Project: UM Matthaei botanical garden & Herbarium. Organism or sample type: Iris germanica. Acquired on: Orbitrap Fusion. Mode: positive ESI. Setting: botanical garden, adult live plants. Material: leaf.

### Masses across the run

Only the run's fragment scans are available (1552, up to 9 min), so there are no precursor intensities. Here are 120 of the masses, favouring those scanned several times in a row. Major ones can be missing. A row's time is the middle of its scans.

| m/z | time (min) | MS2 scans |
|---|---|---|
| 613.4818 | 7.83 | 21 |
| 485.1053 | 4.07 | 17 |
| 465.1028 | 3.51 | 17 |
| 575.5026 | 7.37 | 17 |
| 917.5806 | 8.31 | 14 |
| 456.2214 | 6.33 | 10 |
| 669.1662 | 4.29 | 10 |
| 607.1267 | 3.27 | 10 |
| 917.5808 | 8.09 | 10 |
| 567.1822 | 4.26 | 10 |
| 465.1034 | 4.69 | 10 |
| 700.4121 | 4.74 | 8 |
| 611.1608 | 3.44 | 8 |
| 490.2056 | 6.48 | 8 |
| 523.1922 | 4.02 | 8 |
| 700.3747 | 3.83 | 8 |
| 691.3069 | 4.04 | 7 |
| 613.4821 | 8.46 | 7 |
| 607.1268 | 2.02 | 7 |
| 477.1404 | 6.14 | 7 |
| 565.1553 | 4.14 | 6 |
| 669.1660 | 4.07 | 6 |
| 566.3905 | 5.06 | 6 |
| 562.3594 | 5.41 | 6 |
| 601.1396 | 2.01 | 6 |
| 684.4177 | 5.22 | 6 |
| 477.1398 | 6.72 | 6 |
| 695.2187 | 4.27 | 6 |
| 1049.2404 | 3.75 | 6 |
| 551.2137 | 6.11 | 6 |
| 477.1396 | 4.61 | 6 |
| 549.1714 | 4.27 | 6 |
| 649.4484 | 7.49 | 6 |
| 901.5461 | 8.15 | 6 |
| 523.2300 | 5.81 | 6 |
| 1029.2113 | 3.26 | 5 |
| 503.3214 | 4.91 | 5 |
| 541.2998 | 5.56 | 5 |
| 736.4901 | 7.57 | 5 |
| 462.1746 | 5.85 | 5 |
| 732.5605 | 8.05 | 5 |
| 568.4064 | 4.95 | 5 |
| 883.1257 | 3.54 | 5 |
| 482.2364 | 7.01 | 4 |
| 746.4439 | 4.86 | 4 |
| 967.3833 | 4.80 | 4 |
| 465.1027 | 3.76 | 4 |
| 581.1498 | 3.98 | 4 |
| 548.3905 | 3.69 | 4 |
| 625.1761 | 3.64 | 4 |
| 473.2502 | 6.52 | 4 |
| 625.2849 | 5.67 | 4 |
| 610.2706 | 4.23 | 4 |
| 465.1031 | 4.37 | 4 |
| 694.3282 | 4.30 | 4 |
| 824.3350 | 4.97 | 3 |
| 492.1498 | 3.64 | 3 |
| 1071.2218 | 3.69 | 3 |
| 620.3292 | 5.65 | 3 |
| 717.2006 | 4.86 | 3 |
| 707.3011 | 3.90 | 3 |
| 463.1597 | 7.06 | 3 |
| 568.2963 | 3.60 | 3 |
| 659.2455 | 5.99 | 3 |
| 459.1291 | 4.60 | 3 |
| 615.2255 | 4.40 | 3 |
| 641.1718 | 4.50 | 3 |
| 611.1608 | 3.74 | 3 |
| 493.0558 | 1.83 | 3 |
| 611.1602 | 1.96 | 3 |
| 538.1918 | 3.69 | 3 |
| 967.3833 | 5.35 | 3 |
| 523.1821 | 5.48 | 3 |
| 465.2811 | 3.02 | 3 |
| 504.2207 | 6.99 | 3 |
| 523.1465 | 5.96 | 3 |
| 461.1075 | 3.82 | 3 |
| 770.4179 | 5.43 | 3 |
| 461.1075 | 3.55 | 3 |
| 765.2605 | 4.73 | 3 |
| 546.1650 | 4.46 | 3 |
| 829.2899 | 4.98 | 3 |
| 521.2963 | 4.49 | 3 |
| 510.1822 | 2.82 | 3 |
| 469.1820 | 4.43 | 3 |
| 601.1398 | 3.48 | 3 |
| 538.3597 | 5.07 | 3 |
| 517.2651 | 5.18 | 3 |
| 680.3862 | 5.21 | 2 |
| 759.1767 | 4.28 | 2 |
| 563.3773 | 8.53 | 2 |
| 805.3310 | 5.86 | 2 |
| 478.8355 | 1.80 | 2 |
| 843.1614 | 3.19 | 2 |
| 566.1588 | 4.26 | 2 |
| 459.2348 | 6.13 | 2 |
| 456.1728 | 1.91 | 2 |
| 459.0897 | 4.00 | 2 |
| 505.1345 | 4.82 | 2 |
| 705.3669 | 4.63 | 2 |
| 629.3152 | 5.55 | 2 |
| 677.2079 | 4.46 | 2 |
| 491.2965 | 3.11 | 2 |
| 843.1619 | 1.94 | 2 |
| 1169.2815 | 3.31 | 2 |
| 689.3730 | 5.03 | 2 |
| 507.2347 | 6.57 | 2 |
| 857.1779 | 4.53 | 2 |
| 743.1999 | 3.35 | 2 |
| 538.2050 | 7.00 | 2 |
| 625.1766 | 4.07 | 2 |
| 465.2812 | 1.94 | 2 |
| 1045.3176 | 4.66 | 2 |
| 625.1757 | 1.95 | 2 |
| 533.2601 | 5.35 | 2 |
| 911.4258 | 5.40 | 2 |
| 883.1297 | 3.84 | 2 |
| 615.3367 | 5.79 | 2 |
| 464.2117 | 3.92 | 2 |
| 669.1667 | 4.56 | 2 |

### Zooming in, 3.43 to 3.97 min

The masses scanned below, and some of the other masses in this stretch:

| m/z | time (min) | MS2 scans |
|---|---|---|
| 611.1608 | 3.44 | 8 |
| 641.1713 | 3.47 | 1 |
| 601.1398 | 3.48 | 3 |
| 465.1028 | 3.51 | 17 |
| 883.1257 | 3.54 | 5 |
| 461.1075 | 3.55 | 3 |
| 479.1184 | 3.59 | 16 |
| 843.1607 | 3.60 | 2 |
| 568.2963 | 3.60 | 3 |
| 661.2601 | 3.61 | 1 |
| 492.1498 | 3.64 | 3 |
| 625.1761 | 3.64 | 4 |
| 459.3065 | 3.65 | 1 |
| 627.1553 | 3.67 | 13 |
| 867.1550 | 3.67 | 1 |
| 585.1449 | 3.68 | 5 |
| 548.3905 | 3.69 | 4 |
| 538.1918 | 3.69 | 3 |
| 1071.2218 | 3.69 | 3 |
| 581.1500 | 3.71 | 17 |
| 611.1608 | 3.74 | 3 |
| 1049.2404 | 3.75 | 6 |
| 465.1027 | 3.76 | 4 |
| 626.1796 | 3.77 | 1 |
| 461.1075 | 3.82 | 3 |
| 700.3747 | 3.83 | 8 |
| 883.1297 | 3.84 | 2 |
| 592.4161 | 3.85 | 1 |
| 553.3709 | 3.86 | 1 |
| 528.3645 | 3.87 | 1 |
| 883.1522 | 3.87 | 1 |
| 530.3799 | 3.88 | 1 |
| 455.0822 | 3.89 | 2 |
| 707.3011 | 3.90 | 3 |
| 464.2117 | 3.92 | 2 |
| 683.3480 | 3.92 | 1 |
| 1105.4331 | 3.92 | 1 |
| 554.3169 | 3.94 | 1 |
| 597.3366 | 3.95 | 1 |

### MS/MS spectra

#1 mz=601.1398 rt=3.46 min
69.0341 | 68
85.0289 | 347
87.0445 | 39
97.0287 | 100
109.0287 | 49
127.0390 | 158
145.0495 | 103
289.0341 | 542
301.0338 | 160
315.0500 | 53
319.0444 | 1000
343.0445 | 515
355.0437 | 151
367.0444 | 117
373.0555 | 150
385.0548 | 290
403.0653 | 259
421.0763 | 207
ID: Likely formula C25H28O17 ([M+H]+, ion C25H29O17+). Confidence 0.98. Class: Benzopyrans.
Peak formulas, by exact mass: 421.0763: C19H17O11+; 403.0653: C19H15O10+; 373.0555: C18H13O9+; 343.0445: C17H11O8+; 319.0444: C15H11O8+; 315.0500: C16H11O7+; 301.0338: C15H9O7+; 289.0341: C14H9O7+; 145.0495: C6H9O4+; 127.0390: C6H7O3+; 109.0287: C6H5O2+; 97.0287: C5H5O2+; 85.0289: C4H5O2+; 69.0341: C4H5O+

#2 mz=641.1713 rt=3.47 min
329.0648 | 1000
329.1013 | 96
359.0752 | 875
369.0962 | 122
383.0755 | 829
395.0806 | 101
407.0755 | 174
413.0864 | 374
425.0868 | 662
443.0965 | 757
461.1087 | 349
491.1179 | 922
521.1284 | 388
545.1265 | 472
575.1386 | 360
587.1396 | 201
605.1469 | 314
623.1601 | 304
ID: Likely formula C28H32O17 ([M+H]+, ion C28H33O17+). Confidence 0.98.
Peak formulas, by exact mass: 623.1601: C28H31O16+ (H2O lost); 587.1396: C28H27O14+ (3 H2O lost); 575.1386: C27H27O14+; 521.1284: C24H25O13+; 491.1179: C23H23O12+; 461.1087: C22H21O11+; 443.0965: C22H19O10+; 413.0864: C21H17O9+; 395.0806: C14H19O13+; 383.0755: C20H15O8+; 369.0962: C20H17O7+; 359.0752: C18H15O8+; 329.1013: C18H17O6+; 329.0648: C17H13O7+

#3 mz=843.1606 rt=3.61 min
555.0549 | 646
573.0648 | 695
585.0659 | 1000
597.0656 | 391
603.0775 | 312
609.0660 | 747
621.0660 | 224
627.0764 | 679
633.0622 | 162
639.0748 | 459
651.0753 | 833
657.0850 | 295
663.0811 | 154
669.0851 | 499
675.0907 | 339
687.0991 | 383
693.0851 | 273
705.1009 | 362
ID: [M+H]+ of C38H34O22; a weak lead is O=c1c2cc(O)c(O)cc2oc2c(-c3c(O)c(C4OC(CO)C(O)C(O)C4O)c(O)c4c(=O)c5cc(O)c(O)cc5oc34)c(O)c(C3OC(CO)C(O)C(O)C3O)c(O)c12 or something close to it. Much of the strong signal is not assigned to this ion.

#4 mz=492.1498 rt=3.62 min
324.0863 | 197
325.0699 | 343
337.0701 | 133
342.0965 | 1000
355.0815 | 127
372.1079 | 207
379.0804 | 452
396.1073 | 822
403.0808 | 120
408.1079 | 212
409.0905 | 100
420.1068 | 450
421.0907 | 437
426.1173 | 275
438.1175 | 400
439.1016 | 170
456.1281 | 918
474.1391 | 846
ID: The ion is C23H26NO11+. Confidence 0.95.
Peak formulas, by exact mass: 474.1391: C23H24NO10+ (H2O lost); 456.1281: C23H22NO9+ (2 H2O lost); 439.1016: C23H19O9+ (2 H2O + NH3 lost); 438.1175: C23H20NO8+ (3 H2O lost); 426.1173: C22H20NO8+; 421.0907: C23H17O8+; 420.1068: C23H18NO7+; 409.0905: C22H17O8+; 408.1079: C22H18NO7+; 403.0808: C23H15O7+; 396.1073: C21H18NO7+; 379.0804: C21H15O7+; 372.1079: C19H18NO7+; 355.0815: C19H15O7+; 342.0965: C18H16NO6+; 325.0699: C18H13O6+; 324.0863: C18H14NO5+

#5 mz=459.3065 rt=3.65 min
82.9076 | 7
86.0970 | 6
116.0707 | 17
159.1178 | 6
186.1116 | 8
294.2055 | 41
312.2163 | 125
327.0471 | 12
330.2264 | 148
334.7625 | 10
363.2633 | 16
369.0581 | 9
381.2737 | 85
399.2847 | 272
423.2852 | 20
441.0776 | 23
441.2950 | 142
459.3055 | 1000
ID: Ion formula probably C23H43N2O7+. Confidence 0.80.
Peak formulas, by exact mass: 459.3055: precursor; 441.2950: C23H41N2O6+ (H2O lost); 423.2852: C23H39N2O5+ (2 H2O lost); 399.2847: C21H39N2O5+ (C2H4O2 lost); 381.2737: C21H37N2O4+ (C2H6O3 lost); 363.2633: C21H35N2O3+; 330.2264: C17H32NO5+; 312.2163: C17H30NO4+; 294.2055: C17H28NO3+; 116.0707: C5H10NO2+

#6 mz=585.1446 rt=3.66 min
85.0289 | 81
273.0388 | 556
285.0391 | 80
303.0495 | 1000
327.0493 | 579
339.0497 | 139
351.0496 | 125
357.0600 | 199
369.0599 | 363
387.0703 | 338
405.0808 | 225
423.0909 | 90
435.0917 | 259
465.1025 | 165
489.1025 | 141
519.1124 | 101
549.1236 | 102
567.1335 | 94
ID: Likely formula C25H28O16 ([M+H]+, ion C25H29O16+). Confidence 0.97. Class: Benzopyrans.
Peak formulas, by exact mass: 567.1335: C25H27O15+ (H2O lost); 549.1236: C25H25O14+ (2 H2O lost); 519.1124: C24H23O13+; 489.1025: C23H21O12+; 465.1025: C21H21O12+; 435.0917: C20H19O11+; 423.0909: C19H19O11+; 405.0808: C19H17O10+; 387.0703: C19H15O9+; 357.0600: C18H13O8+; 327.0493: C17H11O7+; 303.0495: C15H11O7+; 285.0391: C15H9O6+; 273.0388: C14H9O6+; 85.0289: C4H5O2+
Structure candidates for C25H28O16 [M+H]+, most likely first: Neomangiferin, O=c1c2cc(OC3OC(CO)C(O)C(O)C3O)c(O)cc2oc2cc(O)c(C3OC(CO)C(O)C(O)C3O)c(O)c12: 0.14; O=c1c2cc(O)c(OC3OC(CO)C(O)C(O)C3O)cc2oc2cc(O)c(C3OC(CO)C(O)C(O)C3O)c(O)c12: 0.06; other: 0.80

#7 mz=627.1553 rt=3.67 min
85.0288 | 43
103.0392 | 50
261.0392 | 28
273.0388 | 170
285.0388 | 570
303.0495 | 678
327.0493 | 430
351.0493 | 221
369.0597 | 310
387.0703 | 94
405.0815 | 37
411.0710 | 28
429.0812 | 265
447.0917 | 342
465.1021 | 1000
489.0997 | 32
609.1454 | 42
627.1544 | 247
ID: Likely formula C27H30O17 ([M+H]+, ion C27H31O17+). Confidence 0.95. Class: Benzopyrans.
Peak formulas, by exact mass: 627.1544: precursor; 609.1454: C27H29O16+ (H2O lost); 465.1021: C21H21O12+; 447.0917: C21H19O11+; 429.0812: C21H17O10+; 387.0703: C19H15O9+; 369.0597: C19H13O8+; 327.0493: C17H11O7+; 303.0495: C15H11O7+; 285.0388: C15H9O6+; 273.0388: C14H9O6+; 103.0392: C4H7O3+; 85.0288: C4H5O2+

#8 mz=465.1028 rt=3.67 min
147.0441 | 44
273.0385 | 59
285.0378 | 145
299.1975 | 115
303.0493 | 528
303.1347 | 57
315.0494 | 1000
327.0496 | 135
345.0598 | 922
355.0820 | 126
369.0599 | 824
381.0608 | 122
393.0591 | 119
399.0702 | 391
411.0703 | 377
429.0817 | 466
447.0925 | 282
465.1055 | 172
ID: The ion is C21H21O12+. Possibly formed in the source. Confidence 1.00.
Peak formulas, by exact mass: 465.1055: precursor; 447.0925: C21H19O11+ (H2O lost); 429.0817: C21H17O10+ (2 H2O lost); 411.0703: C21H15O9+ (3 H2O lost); 399.0702: C20H15O9+; 393.0591: C21H13O8+; 381.0608: C20H13O8+; 369.0599: C19H13O8+; 355.0820: C19H15O7+; 345.0598: C17H13O8+; 327.0496: C17H11O7+; 315.0494: C16H11O7+; 303.0493: C15H11O7+; 273.0385: C14H9O6+; 147.0441: C9H7O2+

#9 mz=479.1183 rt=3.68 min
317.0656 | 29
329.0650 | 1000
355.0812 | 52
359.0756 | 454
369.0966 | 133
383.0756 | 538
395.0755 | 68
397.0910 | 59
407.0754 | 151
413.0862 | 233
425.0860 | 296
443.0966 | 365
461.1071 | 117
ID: The ion is C22H23O12+. Confidence 1.00. Class: Flavonoids.
Peak formulas, by exact mass: 461.1071: C22H21O11+ (H2O lost); 443.0966: C22H19O10+ (2 H2O lost); 425.0860: C22H17O9+ (3 H2O lost); 413.0862: C21H17O9+; 407.0754: C22H15O8+; 397.0910: C21H17O8+; 395.0755: C21H15O8+; 383.0756: C20H15O8+; 369.0966: C20H17O7+; 359.0756: C18H15O8+; 355.0812: C19H15O7+; 329.0650: C17H13O7+

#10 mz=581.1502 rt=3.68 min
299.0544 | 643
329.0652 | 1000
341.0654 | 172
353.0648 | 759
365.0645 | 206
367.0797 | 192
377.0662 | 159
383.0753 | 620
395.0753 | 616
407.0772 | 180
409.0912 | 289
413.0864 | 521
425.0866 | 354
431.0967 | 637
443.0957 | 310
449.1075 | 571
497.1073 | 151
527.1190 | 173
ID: The ion is C26H29O15+. Confidence 1.00. Class: Flavonoids.
Peak formulas, by exact mass: 527.1190: C26H23O12+ (3 H2O lost); 497.1073: C25H21O11+; 449.1075: C21H21O11+; 443.0957: C22H19O10+; 431.0967: C21H19O10+; 413.0864: C21H17O9+; 383.0753: C20H15O8+; 367.0797: C20H15O7+; 353.0648: C19H13O7+; 341.0654: C18H13O7+; 329.0652: C17H13O7+; 299.0544: C16H11O6+

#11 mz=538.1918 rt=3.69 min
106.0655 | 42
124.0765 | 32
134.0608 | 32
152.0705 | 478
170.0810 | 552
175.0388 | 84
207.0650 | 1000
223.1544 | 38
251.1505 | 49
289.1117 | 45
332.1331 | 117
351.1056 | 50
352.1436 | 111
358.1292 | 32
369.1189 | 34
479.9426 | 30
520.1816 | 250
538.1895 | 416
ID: Likely formula C25H31NO12 ([M+H]+, ion C25H32NO12+). Confidence 0.98.
Peak formulas, by exact mass: 538.1895: precursor; 520.1816: C25H30NO11+ (H2O lost); 332.1331: C14H22NO8+; 251.1505: C11H23O6+; 207.0650: C11H11O4+; 175.0388: C10H7O3+; 170.0810: C8H12NO3+; 152.0705: C8H10NO2+; 106.0655: C7H8N+
Structure candidates for C25H31NO12 [M+H]+, most likely first: COc1cc(C=CC(=O)OCC2OC(OCc3cnc(C)c(O)c3CO)C(O)C(O)C2O)cc(OC)c1O (in silico): 0.19; other: 0.81

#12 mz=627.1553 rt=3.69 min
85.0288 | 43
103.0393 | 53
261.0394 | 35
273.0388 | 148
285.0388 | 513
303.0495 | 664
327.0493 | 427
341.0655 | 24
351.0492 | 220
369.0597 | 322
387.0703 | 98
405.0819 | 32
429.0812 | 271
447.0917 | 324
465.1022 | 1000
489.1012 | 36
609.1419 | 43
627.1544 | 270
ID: Likely formula C27H30O17 ([M+H]+, ion C27H31O17+). Confidence 1.00. Class: Benzopyrans.
Peak formulas, by exact mass: 627.1544: precursor; 465.1022: C21H21O12+; 447.0917: C21H19O11+; 429.0812: C21H17O10+; 387.0703: C19H15O9+; 369.0597: C19H13O8+; 327.0493: C17H11O7+; 303.0495: C15H11O7+; 285.0388: C15H9O6+; 273.0388: C14H9O6+; 103.0393: C4H7O3+; 85.0288: C4H5O2+

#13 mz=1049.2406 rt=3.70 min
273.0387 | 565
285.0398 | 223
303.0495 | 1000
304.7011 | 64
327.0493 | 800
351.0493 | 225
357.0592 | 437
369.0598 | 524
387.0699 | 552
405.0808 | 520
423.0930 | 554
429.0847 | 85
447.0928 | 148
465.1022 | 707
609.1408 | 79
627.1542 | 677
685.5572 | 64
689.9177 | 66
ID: The ion is C46H49O28+. Confidence 0.92.
Peak formulas, by exact mass: 627.1542: C27H31O17+; 609.1408: C34H25O11+; 465.1022: C21H21O12+; 447.0928: C21H19O11+; 423.0930: C19H19O11+; 405.0808: C19H17O10+; 387.0699: C19H15O9+; 369.0598: C19H13O8+; 357.0592: C18H13O8+; 351.0493: C19H11O7+; 327.0493: C17H11O7+; 303.0495: C15H11O7+; 285.0398: C15H9O6+; 273.0387: C14H9O6+

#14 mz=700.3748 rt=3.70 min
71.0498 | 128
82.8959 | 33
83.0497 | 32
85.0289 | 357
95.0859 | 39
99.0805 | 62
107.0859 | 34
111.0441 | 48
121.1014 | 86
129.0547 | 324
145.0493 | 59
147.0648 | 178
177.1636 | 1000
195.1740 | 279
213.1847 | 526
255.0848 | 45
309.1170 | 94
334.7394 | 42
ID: Likely formula C31H54O16 ([M+NH4]+, ion C31H58NO16+). Confidence 0.96.
Peak formulas, by exact mass: 309.1170: C12H21O9+; 213.1847: C13H25O2+; 195.1740: C13H23O+; 177.1636: C13H21+; 147.0648: C6H11O4+; 145.0493: C6H9O4+; 129.0547: C6H9O3+; 121.1014: C9H13+; 111.0441: C6H7O2+; 99.0805: C6H11O+; 85.0289: C4H5O2+; 71.0498: C4H7O+

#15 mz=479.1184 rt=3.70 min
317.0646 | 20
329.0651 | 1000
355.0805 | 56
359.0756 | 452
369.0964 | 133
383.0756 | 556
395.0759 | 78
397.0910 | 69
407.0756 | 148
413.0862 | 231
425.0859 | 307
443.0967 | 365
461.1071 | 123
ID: The ion is C22H23O12+. Confidence 1.00. Class: Flavonoids.
Peak formulas, by exact mass: 461.1071: C22H21O11+ (H2O lost); 443.0967: C22H19O10+ (2 H2O lost); 425.0859: C22H17O9+ (3 H2O lost); 413.0862: C21H17O9+; 407.0756: C22H15O8+; 397.0910: C21H17O8+; 395.0759: C21H15O8+; 383.0756: C20H15O8+; 369.0964: C20H17O7+; 359.0756: C18H15O8+; 355.0805: C19H15O7+; 329.0651: C17H13O7+

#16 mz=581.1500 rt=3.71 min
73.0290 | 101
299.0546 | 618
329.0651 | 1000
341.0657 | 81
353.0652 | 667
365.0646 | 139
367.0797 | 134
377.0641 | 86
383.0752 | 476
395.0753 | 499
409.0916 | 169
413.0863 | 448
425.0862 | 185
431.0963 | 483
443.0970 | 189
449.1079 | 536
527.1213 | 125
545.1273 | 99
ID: The ion is C26H29O15+. Confidence 1.00. Class: Flavonoids.
Peak formulas, by exact mass: 545.1273: C26H25O13+ (2 H2O lost); 527.1213: C26H23O12+ (3 H2O lost); 449.1079: C21H21O11+; 443.0970: C22H19O10+; 431.0963: C21H19O10+; 413.0863: C21H17O9+; 383.0752: C20H15O8+; 367.0797: C20H15O7+; 353.0652: C19H13O7+; 341.0657: C18H13O7+; 329.0651: C17H13O7+; 299.0546: C16H11O6+; 73.0290: C3H5O2+

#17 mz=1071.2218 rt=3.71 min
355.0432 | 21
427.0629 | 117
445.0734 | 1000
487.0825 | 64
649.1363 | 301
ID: Ion formula probably C46H48NaO28+. Confidence 0.58.
Peak formulas, by exact mass: 427.0629: C19H16NaO10+

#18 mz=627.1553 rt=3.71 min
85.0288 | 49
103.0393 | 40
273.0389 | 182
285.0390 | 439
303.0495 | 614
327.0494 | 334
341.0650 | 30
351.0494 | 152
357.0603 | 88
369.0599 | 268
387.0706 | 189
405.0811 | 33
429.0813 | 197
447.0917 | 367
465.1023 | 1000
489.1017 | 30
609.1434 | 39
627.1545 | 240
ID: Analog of Neomangiferin (O=c1c2cc(OC3OC(CO)C(O)C(O)C3O)c(O)cc2oc2cc(O)c(C3OC(CO)C(O)C(O)C3O)c(O)c12); mass difference +42.0106, +C2H2O. Likely C27H30O17, observed as [M+H]+. The formula is firmer than the structure.
Peak formulas, by exact mass: 627.1545: precursor; 609.1434: C27H29O16+ (H2O lost); 489.1017: C23H21O12+; 465.1023: C21H21O12+; 447.0917: C21H19O11+; 429.0813: C21H17O10+; 405.0811: C19H17O10+; 387.0706: C19H15O9+; 369.0599: C19H13O8+; 357.0603: C18H13O8+; 341.0650: C18H13O7+; 327.0494: C17H11O7+; 303.0495: C15H11O7+; 285.0390: C15H9O6+; 273.0389: C14H9O6+; 85.0288: C4H5O2+

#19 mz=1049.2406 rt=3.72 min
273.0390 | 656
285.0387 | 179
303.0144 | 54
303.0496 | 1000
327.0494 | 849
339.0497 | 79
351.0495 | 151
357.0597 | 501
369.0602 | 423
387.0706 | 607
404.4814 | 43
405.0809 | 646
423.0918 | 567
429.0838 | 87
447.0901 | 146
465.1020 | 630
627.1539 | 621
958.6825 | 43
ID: The ion is C46H49O28+. Confidence 0.92.
Peak formulas, by exact mass: 627.1539: C27H31O17+; 465.1020: C21H21O12+; 429.0838: C21H17O10+; 423.0918: C19H19O11+; 405.0809: C19H17O10+; 387.0706: C19H15O9+; 369.0602: C19H13O8+; 357.0597: C18H13O8+; 351.0495: C19H11O7+; 339.0497: C18H11O7+; 327.0494: C17H11O7+; 303.0496: C15H11O7+; 285.0387: C15H9O6+; 273.0390: C14H9O6+

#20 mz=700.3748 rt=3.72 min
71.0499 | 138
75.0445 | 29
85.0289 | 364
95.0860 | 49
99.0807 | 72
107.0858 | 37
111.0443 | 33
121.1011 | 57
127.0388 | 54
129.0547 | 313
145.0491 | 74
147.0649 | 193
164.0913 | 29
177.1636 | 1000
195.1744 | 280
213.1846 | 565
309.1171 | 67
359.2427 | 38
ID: Likely formula C31H54O16 ([M+NH4]+, ion C31H58NO16+). Confidence 0.96.
Peak formulas, by exact mass: 309.1171: C12H21O9+; 213.1846: C13H25O2+; 195.1744: C13H23O+; 177.1636: C13H21+; 147.0649: C6H11O4+; 145.0491: C6H9O4+; 129.0547: C6H9O3+; 127.0388: C6H7O3+; 121.1011: C9H13+; 99.0807: C6H11O+; 95.0860: C7H11+; 85.0289: C4H5O2+; 71.0499: C4H7O+

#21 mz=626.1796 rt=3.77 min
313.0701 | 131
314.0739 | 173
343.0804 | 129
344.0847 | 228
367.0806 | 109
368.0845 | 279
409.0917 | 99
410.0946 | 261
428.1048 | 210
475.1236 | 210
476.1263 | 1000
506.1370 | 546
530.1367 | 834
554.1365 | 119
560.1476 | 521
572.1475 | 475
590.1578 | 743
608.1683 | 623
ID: The ion is C28H33O16+. What was isolated is the M+1 isotope of that ion.

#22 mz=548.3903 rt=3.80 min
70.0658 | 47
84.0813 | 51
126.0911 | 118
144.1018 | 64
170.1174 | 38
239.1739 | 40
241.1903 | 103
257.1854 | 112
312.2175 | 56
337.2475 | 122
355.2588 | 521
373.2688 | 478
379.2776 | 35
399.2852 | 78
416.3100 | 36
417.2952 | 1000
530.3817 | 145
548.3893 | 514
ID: Mass differences fit H2O to 530.3817. Ranked ion formulas (unconfirmed): C27H54N3O8+ 0.67. The first would be C27H53N3O8 as [M+H]+. If C27H54N3O8+: fragment formulas: 530.3817 C27H52N3O7+, 417.2952 C21H41N2O6+, 399.2852 C21H39N2O5+, 373.2688 C19H37N2O5+, 355.2588 C19H35N2O4+, 312.2175 C17H30NO4+, 257.1854 C13H25N2O3+, 241.1903 C13H25N2O2+, 144.1018 C7H14NO2+, 126.0911 C7H12NO+, 84.0813 C5H10N+, 70.0658 C4H8N+. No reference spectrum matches.

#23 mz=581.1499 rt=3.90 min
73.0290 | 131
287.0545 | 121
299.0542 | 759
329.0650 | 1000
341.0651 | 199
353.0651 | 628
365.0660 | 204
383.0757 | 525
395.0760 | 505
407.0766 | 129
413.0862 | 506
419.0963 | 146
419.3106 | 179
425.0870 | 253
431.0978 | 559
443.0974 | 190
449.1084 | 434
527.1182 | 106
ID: The ion is C26H29O15+. Confidence 1.00. Class: Flavonoids.
Peak formulas, by exact mass: 527.1182: C26H23O12+ (3 H2O lost); 449.1084: C21H21O11+; 443.0974: C22H19O10+; 431.0978: C21H19O10+; 419.0963: C20H19O10+; 413.0862: C21H17O9+; 383.0757: C20H15O8+; 353.0651: C19H13O7+; 341.0651: C18H13O7+; 329.0650: C17H13O7+; 299.0542: C16H11O6+; 287.0545: C15H11O6+; 73.0290: C3H5O2+

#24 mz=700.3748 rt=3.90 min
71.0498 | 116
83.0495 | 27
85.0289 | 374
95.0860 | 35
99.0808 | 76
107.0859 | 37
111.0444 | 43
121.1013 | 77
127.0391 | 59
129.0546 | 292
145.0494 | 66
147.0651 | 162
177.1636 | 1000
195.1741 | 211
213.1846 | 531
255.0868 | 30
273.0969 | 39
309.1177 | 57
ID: Likely formula C31H54O16 ([M+NH4]+, ion C31H58NO16+). Confidence 0.96.
Peak formulas, by exact mass: 309.1177: C12H21O9+; 213.1846: C13H25O2+; 195.1741: C13H23O+; 177.1636: C13H21+; 147.0651: C6H11O4+; 145.0494: C6H9O4+; 129.0546: C6H9O3+; 127.0391: C6H7O3+; 121.1013: C9H13+; 111.0444: C6H7O2+; 99.0808: C6H11O+; 85.0289: C4H5O2+; 71.0498: C4H7O+

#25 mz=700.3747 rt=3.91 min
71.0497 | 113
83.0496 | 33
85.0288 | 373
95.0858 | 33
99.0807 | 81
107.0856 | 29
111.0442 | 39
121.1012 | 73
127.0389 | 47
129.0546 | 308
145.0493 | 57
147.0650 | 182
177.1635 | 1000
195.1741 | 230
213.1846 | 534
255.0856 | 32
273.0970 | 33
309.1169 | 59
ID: Likely formula C31H54O16 ([M+NH4]+, ion C31H58NO16+). Confidence 0.96.
Peak formulas, by exact mass: 309.1169: C12H21O9+; 213.1846: C13H25O2+; 195.1741: C13H23O+; 177.1635: C13H21+; 147.0650: C6H11O4+; 145.0493: C6H9O4+; 129.0546: C6H9O3+; 127.0389: C6H7O3+; 121.1012: C9H13+; 99.0807: C6H11O+; 85.0288: C4H5O2+; 71.0497: C4H7O+

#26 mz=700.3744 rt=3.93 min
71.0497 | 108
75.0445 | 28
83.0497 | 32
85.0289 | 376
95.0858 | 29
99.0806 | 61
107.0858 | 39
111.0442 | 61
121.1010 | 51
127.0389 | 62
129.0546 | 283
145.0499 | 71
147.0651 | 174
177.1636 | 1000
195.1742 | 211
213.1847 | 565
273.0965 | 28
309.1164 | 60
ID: Likely formula C31H54O16 ([M+NH4]+, ion C31H58NO16+). Confidence 0.96.
Peak formulas, by exact mass: 213.1847: C13H25O2+; 195.1742: C13H23O+; 177.1636: C13H21+; 147.0651: C6H11O4+; 145.0499: C6H9O4+; 129.0546: C6H9O3+; 127.0389: C6H7O3+; 121.1010: C9H13+; 111.0442: C6H7O2+; 99.0806: C6H11O+; 85.0289: C4H5O2+; 71.0497: C4H7O+

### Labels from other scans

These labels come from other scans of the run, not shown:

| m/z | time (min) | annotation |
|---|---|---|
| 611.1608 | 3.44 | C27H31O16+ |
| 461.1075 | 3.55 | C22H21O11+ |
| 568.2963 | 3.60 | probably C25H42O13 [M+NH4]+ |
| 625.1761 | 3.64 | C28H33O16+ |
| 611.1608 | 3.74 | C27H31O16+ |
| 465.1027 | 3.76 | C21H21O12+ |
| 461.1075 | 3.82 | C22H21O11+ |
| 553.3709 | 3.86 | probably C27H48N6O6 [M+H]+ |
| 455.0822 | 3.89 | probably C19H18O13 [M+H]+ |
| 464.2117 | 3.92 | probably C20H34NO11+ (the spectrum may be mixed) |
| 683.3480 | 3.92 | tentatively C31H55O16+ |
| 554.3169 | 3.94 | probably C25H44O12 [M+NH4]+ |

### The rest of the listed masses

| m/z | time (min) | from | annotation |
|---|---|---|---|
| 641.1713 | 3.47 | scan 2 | probably C28H32O17 [M+H]+ |
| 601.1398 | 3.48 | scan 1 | probably C25H28O17 [M+H]+ |
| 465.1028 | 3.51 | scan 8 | C21H21O12+ |
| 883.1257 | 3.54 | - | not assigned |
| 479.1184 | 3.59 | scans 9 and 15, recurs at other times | C22H23O12+ (perhaps background, or a peak's tail) |
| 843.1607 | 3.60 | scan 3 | tentatively O=c1c2cc(O)c(O)cc2oc2c(-c3c(O)c(C4OC(CO)C(O)C(O)C4O)c(O)c4c(=O)c5cc(O)c(O)cc5oc34)c(O)c(C3OC(CO)C(O)C(O)C3O)c(O)c12 or an isomer, C38H34O22 [M+H]+ (the spectrum may be mixed) |
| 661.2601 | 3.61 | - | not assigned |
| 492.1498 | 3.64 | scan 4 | C23H26NO11+ |
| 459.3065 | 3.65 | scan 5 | tentatively C23H43N2O7+ |
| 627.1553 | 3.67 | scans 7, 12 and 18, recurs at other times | probably C27H30O17 [M+H]+ (perhaps background, or a peak's tail) |
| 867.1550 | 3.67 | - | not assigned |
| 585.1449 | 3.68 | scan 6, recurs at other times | probably C25H28O16 [M+H]+ (perhaps background, or a peak's tail) |
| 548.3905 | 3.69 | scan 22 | not assigned |
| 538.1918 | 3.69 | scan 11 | probably C25H31NO12 [M+H]+ |
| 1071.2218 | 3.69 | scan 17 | tentatively C46H48NaO28+ |
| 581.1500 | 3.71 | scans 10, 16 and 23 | C26H29O15+ |
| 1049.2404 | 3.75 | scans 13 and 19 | C46H49O28+ |
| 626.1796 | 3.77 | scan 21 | perhaps an isotope peak of C28H33O16+ |
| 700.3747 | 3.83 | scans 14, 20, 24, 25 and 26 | probably C31H54O16 [M+NH4]+ |
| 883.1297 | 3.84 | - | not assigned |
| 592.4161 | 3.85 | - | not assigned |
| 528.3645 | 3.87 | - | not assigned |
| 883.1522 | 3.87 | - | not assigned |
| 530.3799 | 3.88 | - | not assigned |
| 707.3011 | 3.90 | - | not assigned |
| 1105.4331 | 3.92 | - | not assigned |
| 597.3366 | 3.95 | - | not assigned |